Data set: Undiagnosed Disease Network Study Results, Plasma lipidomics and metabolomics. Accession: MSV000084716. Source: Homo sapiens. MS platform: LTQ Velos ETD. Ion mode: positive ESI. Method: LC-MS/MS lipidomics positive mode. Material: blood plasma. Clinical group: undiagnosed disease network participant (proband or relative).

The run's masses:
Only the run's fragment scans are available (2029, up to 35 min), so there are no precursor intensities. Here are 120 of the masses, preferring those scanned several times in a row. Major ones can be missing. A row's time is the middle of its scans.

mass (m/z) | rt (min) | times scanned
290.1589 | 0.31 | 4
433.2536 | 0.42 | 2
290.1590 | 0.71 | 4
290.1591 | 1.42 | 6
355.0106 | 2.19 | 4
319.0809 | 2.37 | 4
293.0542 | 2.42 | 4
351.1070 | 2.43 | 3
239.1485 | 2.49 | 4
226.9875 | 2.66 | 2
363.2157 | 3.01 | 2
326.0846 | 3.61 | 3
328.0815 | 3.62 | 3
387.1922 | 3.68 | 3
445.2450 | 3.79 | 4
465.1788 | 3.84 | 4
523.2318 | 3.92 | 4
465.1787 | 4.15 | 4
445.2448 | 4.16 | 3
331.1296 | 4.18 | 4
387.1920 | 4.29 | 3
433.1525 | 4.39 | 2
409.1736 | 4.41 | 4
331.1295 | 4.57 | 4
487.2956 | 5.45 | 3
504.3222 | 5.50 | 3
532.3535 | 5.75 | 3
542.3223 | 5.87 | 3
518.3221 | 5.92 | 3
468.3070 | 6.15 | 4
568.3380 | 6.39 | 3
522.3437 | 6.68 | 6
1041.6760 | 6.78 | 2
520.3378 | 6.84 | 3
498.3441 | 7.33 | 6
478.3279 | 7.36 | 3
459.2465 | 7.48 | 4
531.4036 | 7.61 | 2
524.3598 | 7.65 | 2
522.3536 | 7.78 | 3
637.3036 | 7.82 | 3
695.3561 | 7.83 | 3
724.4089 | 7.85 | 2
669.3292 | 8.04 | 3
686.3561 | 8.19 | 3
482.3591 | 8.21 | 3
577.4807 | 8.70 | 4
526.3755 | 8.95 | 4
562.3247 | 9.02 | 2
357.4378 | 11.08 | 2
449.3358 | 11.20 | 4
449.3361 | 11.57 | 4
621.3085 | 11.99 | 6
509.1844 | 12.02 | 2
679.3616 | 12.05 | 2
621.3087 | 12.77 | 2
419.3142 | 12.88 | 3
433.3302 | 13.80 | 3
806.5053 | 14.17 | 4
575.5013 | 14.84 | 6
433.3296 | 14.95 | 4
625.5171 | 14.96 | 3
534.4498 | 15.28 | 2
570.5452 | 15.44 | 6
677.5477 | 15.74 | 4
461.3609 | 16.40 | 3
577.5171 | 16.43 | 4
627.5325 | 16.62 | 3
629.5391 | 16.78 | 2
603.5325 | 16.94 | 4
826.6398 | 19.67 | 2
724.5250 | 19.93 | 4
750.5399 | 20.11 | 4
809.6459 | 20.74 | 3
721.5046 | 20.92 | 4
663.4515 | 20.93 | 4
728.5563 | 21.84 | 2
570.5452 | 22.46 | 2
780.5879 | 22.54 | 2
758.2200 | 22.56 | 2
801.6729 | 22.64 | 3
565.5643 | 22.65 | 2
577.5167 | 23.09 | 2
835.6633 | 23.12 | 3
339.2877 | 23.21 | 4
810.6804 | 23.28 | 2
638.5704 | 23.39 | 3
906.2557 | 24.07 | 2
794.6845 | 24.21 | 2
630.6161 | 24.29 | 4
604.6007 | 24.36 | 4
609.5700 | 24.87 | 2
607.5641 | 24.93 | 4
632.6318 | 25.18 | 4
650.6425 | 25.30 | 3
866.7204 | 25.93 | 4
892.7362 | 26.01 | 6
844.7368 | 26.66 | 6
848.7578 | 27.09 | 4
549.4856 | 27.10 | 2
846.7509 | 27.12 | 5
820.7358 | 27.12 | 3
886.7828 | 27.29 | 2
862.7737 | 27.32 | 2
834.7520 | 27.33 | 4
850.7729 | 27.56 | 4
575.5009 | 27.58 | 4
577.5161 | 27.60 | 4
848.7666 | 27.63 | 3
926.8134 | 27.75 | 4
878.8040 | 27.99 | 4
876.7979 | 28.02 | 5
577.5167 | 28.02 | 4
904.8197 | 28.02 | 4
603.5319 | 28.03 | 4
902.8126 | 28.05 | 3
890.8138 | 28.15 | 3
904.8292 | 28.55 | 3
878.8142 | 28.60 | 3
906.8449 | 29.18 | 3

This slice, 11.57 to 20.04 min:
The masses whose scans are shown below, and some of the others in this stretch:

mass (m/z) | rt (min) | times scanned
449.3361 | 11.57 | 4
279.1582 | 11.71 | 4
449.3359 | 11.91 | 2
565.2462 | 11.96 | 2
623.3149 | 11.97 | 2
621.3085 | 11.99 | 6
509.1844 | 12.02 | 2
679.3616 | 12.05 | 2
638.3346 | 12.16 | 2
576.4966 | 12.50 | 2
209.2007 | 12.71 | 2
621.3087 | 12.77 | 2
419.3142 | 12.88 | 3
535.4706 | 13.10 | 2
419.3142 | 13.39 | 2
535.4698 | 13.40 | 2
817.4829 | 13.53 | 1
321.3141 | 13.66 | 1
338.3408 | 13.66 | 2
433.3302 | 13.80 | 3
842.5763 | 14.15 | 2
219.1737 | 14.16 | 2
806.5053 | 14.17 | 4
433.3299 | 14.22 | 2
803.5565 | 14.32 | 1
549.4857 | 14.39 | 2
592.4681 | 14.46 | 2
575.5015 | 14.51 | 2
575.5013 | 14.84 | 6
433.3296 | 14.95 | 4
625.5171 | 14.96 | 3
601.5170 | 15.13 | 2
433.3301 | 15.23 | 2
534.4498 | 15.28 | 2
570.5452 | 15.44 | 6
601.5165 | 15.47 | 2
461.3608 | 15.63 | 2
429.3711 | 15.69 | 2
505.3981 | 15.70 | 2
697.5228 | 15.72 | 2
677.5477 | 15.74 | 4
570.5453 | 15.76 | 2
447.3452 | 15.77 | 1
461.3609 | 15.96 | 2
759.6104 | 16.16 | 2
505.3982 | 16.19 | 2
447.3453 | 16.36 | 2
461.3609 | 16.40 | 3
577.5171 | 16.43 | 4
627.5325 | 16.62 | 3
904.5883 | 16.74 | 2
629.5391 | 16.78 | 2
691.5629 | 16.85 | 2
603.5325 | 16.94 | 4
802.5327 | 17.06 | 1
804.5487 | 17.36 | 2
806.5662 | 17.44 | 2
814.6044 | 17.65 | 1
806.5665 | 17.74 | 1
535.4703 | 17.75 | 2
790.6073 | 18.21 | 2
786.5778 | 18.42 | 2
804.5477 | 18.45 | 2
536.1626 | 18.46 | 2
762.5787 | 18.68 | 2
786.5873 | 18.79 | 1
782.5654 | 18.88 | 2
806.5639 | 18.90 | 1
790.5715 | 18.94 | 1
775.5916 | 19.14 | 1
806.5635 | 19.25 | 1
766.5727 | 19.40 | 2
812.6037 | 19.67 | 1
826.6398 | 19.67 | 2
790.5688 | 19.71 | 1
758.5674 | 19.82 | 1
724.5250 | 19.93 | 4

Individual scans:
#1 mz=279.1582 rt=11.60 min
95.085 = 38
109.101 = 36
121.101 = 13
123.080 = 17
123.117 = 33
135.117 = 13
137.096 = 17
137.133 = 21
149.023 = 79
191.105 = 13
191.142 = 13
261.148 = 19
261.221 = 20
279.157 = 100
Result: The ion is C16H23O4+. Class: Benzene and substituted derivatives.
Assigned peaks:
95.085 C7H11+
109.101 C8H13+
121.101 C9H13+
123.080 C8H11O+
123.117 C9H15+
135.117 C10H15+
137.096 C9H13O+
137.133 C10H17+
149.023 C8H5O3+
191.142 C13H19O+
261.148 C16H21O3+
279.157 C16H23O4+ precursor

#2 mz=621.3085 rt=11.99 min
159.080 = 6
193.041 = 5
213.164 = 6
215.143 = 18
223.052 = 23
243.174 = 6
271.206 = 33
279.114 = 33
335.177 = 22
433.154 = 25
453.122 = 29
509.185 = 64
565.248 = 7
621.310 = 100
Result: Ion C33H51O7P2+, likely [M+H]+ of C33H50O7P2; structure open. Class: Benzene and substituted derivatives.
Assigned peaks:
159.080 C11H11O+
213.164 C16H21+
215.143 C15H19O+
223.052 C11H12O3P+
243.174 C17H23O+
271.206 C19H27O+
279.114 C15H20O3P+
335.177 C19H28O3P+
433.154 C19H31O7P2+
453.122 C21H27O7P2+
509.185 C25H35O7P2+
565.248 C29H43O7P2+
621.310 C33H51O7P2+ precursor

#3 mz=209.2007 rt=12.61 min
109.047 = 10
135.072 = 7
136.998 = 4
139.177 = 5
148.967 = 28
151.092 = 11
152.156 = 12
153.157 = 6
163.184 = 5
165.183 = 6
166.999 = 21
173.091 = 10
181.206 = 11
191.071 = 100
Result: Losses from the precursor: CO to 181.206.

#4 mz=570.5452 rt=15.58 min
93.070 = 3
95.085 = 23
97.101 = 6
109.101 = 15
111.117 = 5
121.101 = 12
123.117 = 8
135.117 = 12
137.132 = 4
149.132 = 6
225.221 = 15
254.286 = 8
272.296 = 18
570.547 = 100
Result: Fragments with one fitting formula: 149.132 C11H17+, 137.132 C10H17+, 135.117 C10H15+, 123.117 C9H15+, 121.101 C9H13+, 111.117 C8H15+, 109.101 C8H13+, 97.101 C7H13+, 95.085 C7H11+, 93.070 C7H9+.

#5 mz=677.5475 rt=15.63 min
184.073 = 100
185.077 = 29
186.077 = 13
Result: Ion formula probably C37H76N2O6P+. The selected precursor is its M+2 isotope peak.

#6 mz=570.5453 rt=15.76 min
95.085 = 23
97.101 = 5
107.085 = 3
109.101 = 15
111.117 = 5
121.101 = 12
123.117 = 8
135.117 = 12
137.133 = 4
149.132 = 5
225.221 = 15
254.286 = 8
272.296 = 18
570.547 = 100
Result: Fragments with one fitting formula: 149.132 C11H17+, 137.133 C10H17+, 135.117 C10H15+, 123.117 C9H15+, 121.101 C9H13+, 111.117 C8H15+, 109.101 C8H13+, 107.085 C8H11+, 97.101 C7H13+, 95.085 C7H11+.

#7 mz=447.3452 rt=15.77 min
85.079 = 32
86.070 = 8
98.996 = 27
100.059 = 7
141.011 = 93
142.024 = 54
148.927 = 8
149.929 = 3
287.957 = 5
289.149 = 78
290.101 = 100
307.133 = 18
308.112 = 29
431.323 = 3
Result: Ion formula probably C28H47O4+. This scan alone may not settle the call. Much of the strong signal is not assigned to this ion.

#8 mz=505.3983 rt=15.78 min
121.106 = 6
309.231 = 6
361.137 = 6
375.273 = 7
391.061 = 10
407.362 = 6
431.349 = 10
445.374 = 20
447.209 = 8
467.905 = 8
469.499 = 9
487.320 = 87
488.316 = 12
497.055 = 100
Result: Ion formula probably C30H53N2O4+. This scan alone may not settle the call. Much of the strong signal is not assigned to this ion.

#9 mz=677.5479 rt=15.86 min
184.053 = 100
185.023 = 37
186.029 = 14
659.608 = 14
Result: Likely inorganic or metal-containing ion. This scan alone may not settle the call.

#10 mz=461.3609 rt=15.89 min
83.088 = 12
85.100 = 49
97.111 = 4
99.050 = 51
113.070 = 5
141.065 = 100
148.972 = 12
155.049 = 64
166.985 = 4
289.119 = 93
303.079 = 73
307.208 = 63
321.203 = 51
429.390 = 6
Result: Ion formula probably C29H49O4+. This scan alone may not settle the call. Much of the strong signal is not assigned to this ion.

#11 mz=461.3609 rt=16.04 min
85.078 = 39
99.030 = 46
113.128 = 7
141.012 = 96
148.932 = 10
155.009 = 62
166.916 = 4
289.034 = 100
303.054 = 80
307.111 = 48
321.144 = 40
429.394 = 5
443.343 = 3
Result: The ion is C29H49O4+. This scan alone may not settle the call. Much of the strong signal is not assigned to this ion.

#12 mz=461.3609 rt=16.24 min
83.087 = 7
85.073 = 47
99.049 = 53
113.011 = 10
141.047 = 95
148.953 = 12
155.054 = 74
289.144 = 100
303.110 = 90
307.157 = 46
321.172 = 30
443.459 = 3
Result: Ion formula probably C29H49O4+. This scan alone may not settle the call. Much of the strong signal is not assigned to this ion.

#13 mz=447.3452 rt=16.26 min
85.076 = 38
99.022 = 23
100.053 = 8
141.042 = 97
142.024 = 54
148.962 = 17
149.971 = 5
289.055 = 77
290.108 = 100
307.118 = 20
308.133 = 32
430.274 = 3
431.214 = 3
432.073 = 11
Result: Ion formula probably C28H47O4+. This scan alone may not settle the call. Much of the strong signal is not assigned to this ion.

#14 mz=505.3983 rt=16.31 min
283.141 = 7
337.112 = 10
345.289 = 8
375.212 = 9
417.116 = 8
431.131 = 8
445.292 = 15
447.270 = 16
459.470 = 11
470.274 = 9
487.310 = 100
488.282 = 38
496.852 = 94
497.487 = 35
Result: Ion formula probably C30H53N2O4+. This scan alone may not settle the call. Much of the strong signal is not assigned to this ion.

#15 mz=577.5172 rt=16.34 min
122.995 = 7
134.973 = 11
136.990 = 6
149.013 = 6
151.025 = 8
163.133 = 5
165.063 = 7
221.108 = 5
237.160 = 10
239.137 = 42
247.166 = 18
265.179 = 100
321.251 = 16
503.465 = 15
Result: The ion is C37H69O4+. This scan alone may not settle the call.

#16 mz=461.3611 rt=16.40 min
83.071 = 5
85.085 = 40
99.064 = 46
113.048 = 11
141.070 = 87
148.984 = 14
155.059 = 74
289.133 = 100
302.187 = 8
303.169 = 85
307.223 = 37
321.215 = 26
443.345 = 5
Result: Ion formula probably C29H49O4+. This scan alone may not settle the call. Much of the strong signal is not assigned to this ion.

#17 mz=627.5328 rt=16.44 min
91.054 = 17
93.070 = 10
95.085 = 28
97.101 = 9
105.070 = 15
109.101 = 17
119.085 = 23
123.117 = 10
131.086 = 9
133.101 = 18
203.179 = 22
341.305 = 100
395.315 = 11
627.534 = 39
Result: Ion formula probably C41H71O4+.
Assigned peaks:
91.054 C7H7+
93.070 C7H9+
95.085 C7H11+
97.101 C7H13+
105.070 C8H9+
109.101 C8H13+
119.085 C9H11+
123.117 C9H15+
131.086 C10H11+
133.101 C10H13+
203.179 C15H23+
341.305 C21H41O3+
395.315 C24H43O4+
627.534 C41H71O4+ precursor

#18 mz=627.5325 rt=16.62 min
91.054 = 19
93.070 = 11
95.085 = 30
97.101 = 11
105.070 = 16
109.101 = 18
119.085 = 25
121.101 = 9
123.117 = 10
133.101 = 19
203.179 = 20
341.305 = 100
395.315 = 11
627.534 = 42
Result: Ion formula probably C41H71O4+.
Assigned peaks:
91.054 C7H7+
93.070 C7H9+
95.085 C7H11+
97.101 C7H13+
105.070 C8H9+
109.101 C8H13+
119.085 C9H11+
121.101 C9H13+
123.117 C9H15+
133.101 C10H13+
203.179 C15H23+
341.305 C21H41O3+
395.315 C24H43O4+
627.534 C41H71O4+ precursor

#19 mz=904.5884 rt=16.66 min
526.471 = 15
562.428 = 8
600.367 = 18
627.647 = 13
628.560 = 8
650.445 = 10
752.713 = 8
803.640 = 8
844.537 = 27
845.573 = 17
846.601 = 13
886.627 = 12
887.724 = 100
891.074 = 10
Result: Ion formula probably C47H87NO13P+.

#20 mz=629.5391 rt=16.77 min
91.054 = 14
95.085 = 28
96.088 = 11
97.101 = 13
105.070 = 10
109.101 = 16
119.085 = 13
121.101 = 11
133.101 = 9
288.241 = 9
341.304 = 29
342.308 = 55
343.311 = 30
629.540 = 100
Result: Ion formula probably C41H71O4+. Class: Glycerolipids. The selected precursor is its M+2 isotope peak.

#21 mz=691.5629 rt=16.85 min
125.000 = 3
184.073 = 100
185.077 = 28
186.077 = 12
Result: Likely inorganic or metal-containing ion. This scan alone may not settle the call.

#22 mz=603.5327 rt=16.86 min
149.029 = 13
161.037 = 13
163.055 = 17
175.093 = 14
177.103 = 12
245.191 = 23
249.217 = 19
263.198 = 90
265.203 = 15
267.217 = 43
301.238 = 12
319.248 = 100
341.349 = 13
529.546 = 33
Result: Ion formula probably C39H71O4+. Much of the strong signal is not assigned to this ion.

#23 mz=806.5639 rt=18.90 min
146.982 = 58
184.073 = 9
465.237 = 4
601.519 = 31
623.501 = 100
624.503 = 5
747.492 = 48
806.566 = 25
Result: Ion formula probably C44H82NNaO8P+. Class: Glycerophospholipids.
Assigned peaks:
146.982 C2H5NaO4P+
601.519 C39H69O4+
747.492 C41H73NaO8P+
806.566 C44H82NNaO8P+ precursor

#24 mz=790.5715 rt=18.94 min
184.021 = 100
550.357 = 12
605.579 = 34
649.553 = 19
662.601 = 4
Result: Ion formula probably C46H81NO7P+. Much of the strong signal is not assigned to this ion.

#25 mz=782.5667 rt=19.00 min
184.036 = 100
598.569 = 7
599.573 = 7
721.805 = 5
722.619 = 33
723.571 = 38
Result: Ion formula probably C44H81NO8P+. Class: Glycerophospholipids.
Assigned peaks:
184.036 C8H8O5+•

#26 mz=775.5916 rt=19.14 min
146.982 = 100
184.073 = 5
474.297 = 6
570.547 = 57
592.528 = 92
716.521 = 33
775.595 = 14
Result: Ion formula probably C42H84N2O8P+. This scan alone may not settle the call.
Assigned peaks:
184.073 C5H15NO4P+
474.297 C24H45NO6P+
592.528 C37H70NO4+
716.521 C39H75NO8P+
775.595 C42H84N2O8P+ precursor

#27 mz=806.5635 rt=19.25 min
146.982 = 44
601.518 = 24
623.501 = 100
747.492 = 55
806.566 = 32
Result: Probably PC 36:3, C44H82NO8P, as [M+Na]+.
Assigned peaks:
146.982 C2H5NaO4P+
601.518 C39H69O4+
747.492 C41H73NaO8P+
806.566 C44H82NNaO8P+ precursor

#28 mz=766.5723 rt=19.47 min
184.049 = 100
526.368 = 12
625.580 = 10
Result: Ion formula probably C44H81NO7P+. This scan alone may not settle the call.
Assigned peaks:
625.580 C42H75NO2+•

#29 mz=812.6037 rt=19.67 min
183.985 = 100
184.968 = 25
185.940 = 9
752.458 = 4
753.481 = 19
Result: Ion formula probably C46H85NO8P+. The selected precursor is its M+2 isotope peak.

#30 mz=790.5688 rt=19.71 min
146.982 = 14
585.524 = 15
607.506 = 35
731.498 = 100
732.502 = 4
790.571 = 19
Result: Ion C44H82NNaO7P+, likely [M+Na]+ of C44H82NO7P; structure open. Class: Glycerophospholipids.
Assigned peaks:
146.982 C2H5NaO4P+
585.524 C39H69O3+
731.498 C41H73NaO7P+
790.571 C44H82NNaO7P+ precursor

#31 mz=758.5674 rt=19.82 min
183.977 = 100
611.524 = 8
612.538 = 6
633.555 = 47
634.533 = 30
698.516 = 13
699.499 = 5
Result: Ion formula probably C42H81NO8P+.
Assigned peaks:
634.533 C39H73NO3P+

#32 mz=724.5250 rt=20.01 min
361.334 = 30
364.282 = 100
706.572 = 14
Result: Ion formula probably C41H75NO7P+. This scan alone may not settle the call.

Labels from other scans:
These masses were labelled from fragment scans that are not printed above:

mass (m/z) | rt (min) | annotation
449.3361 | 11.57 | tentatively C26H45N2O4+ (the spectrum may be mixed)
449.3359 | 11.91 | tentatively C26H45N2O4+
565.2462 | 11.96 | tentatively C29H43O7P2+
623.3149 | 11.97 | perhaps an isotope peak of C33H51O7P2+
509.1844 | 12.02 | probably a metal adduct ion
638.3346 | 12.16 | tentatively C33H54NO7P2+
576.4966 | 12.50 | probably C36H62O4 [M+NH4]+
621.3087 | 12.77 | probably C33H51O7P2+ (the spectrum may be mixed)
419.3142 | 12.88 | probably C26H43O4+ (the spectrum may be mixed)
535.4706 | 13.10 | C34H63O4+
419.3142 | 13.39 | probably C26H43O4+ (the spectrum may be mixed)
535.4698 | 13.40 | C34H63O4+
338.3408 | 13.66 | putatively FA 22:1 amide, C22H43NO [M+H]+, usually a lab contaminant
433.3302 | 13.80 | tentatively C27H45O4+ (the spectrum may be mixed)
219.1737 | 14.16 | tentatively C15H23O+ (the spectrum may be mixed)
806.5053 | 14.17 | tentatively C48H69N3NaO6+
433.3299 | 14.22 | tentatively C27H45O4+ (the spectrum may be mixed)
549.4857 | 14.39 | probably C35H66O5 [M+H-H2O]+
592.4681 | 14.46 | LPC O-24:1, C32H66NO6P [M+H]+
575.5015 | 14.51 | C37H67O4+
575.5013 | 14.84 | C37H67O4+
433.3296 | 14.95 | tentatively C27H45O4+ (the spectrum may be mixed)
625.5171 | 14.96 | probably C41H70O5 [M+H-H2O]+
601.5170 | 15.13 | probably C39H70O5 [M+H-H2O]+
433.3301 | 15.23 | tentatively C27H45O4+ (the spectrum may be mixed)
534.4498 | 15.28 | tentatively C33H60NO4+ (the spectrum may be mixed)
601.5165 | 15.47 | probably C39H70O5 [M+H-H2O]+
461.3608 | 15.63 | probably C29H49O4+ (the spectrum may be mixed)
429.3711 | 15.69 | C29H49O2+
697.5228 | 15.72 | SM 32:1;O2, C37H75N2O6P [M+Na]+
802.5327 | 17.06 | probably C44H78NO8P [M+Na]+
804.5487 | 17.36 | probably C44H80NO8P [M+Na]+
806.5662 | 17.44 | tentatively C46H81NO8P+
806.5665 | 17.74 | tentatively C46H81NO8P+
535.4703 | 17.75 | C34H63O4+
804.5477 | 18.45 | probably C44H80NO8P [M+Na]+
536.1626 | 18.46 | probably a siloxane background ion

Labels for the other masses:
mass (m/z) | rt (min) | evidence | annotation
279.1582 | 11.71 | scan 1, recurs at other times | C16H23O4+ (perhaps background, or a peak's tail)
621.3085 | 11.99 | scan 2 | probably C33H50O7P2 [M+H]+
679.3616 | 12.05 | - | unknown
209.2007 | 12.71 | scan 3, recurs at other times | unknown (perhaps background, or a peak's tail)
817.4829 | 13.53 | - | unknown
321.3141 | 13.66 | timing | probably [M+H-NH3]+ of the molecule that gives 338.3408 (putatively FA 22:1 amide), usually a lab contaminant
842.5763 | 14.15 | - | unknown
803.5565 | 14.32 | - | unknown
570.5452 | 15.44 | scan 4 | unknown
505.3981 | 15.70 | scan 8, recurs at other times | tentatively C30H53N2O4+ (the spectrum may be mixed) (perhaps background, or a peak's tail)
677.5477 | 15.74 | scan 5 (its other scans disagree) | perhaps an isotope peak of C37H76N2O6P+
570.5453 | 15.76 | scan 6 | unknown
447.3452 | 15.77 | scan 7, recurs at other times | tentatively C28H47O4+ (the spectrum may be mixed) (perhaps background, or a peak's tail)
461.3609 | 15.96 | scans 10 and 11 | tentatively C29H49O4+ (the spectrum may be mixed)
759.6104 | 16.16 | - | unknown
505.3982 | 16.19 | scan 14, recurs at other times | tentatively C30H53N2O4+ (the spectrum may be mixed) (perhaps background, or a peak's tail)
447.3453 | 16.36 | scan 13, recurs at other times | tentatively C28H47O4+ (the spectrum may be mixed) (perhaps background, or a peak's tail)
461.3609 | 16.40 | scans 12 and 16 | tentatively C29H49O4+ (the spectrum may be mixed)
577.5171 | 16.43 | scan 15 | probably C37H69O4+
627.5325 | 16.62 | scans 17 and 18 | tentatively C41H71O4+
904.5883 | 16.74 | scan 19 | tentatively C47H87NO13P+
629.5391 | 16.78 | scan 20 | perhaps an isotope peak of C41H71O4+
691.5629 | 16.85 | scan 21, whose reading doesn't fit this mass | unknown
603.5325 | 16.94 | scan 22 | tentatively C39H71O4+ (the spectrum may be mixed)
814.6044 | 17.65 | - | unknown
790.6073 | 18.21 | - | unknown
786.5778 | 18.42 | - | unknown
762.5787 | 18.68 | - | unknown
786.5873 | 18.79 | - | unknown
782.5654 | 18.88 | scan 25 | tentatively C44H81NO8P+
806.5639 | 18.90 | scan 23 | tentatively C44H82NNaO8P+
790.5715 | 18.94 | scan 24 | tentatively C46H81NO7P+ (the spectrum may be mixed)
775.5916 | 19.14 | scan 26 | tentatively C42H84N2O8P+
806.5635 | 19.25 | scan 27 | likely PC 36:3, C44H82NO8P [M+Na]+
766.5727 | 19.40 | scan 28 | tentatively C44H81NO7P+
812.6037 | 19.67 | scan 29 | perhaps an isotope peak of C46H85NO8P+
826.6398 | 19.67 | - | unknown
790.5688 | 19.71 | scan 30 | probably C44H82NO7P [M+Na]+
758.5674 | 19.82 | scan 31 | tentatively C42H81NO8P+
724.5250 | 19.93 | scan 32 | tentatively C41H75NO7P+

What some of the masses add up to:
- At 13.66 min, 2 masses probably come from one molecule, putatively FA 22:1 amide (C22H43NO), usually a lab contaminant: 338.3408 [M+H]+ and 321.3141 [M+H-NH3]+.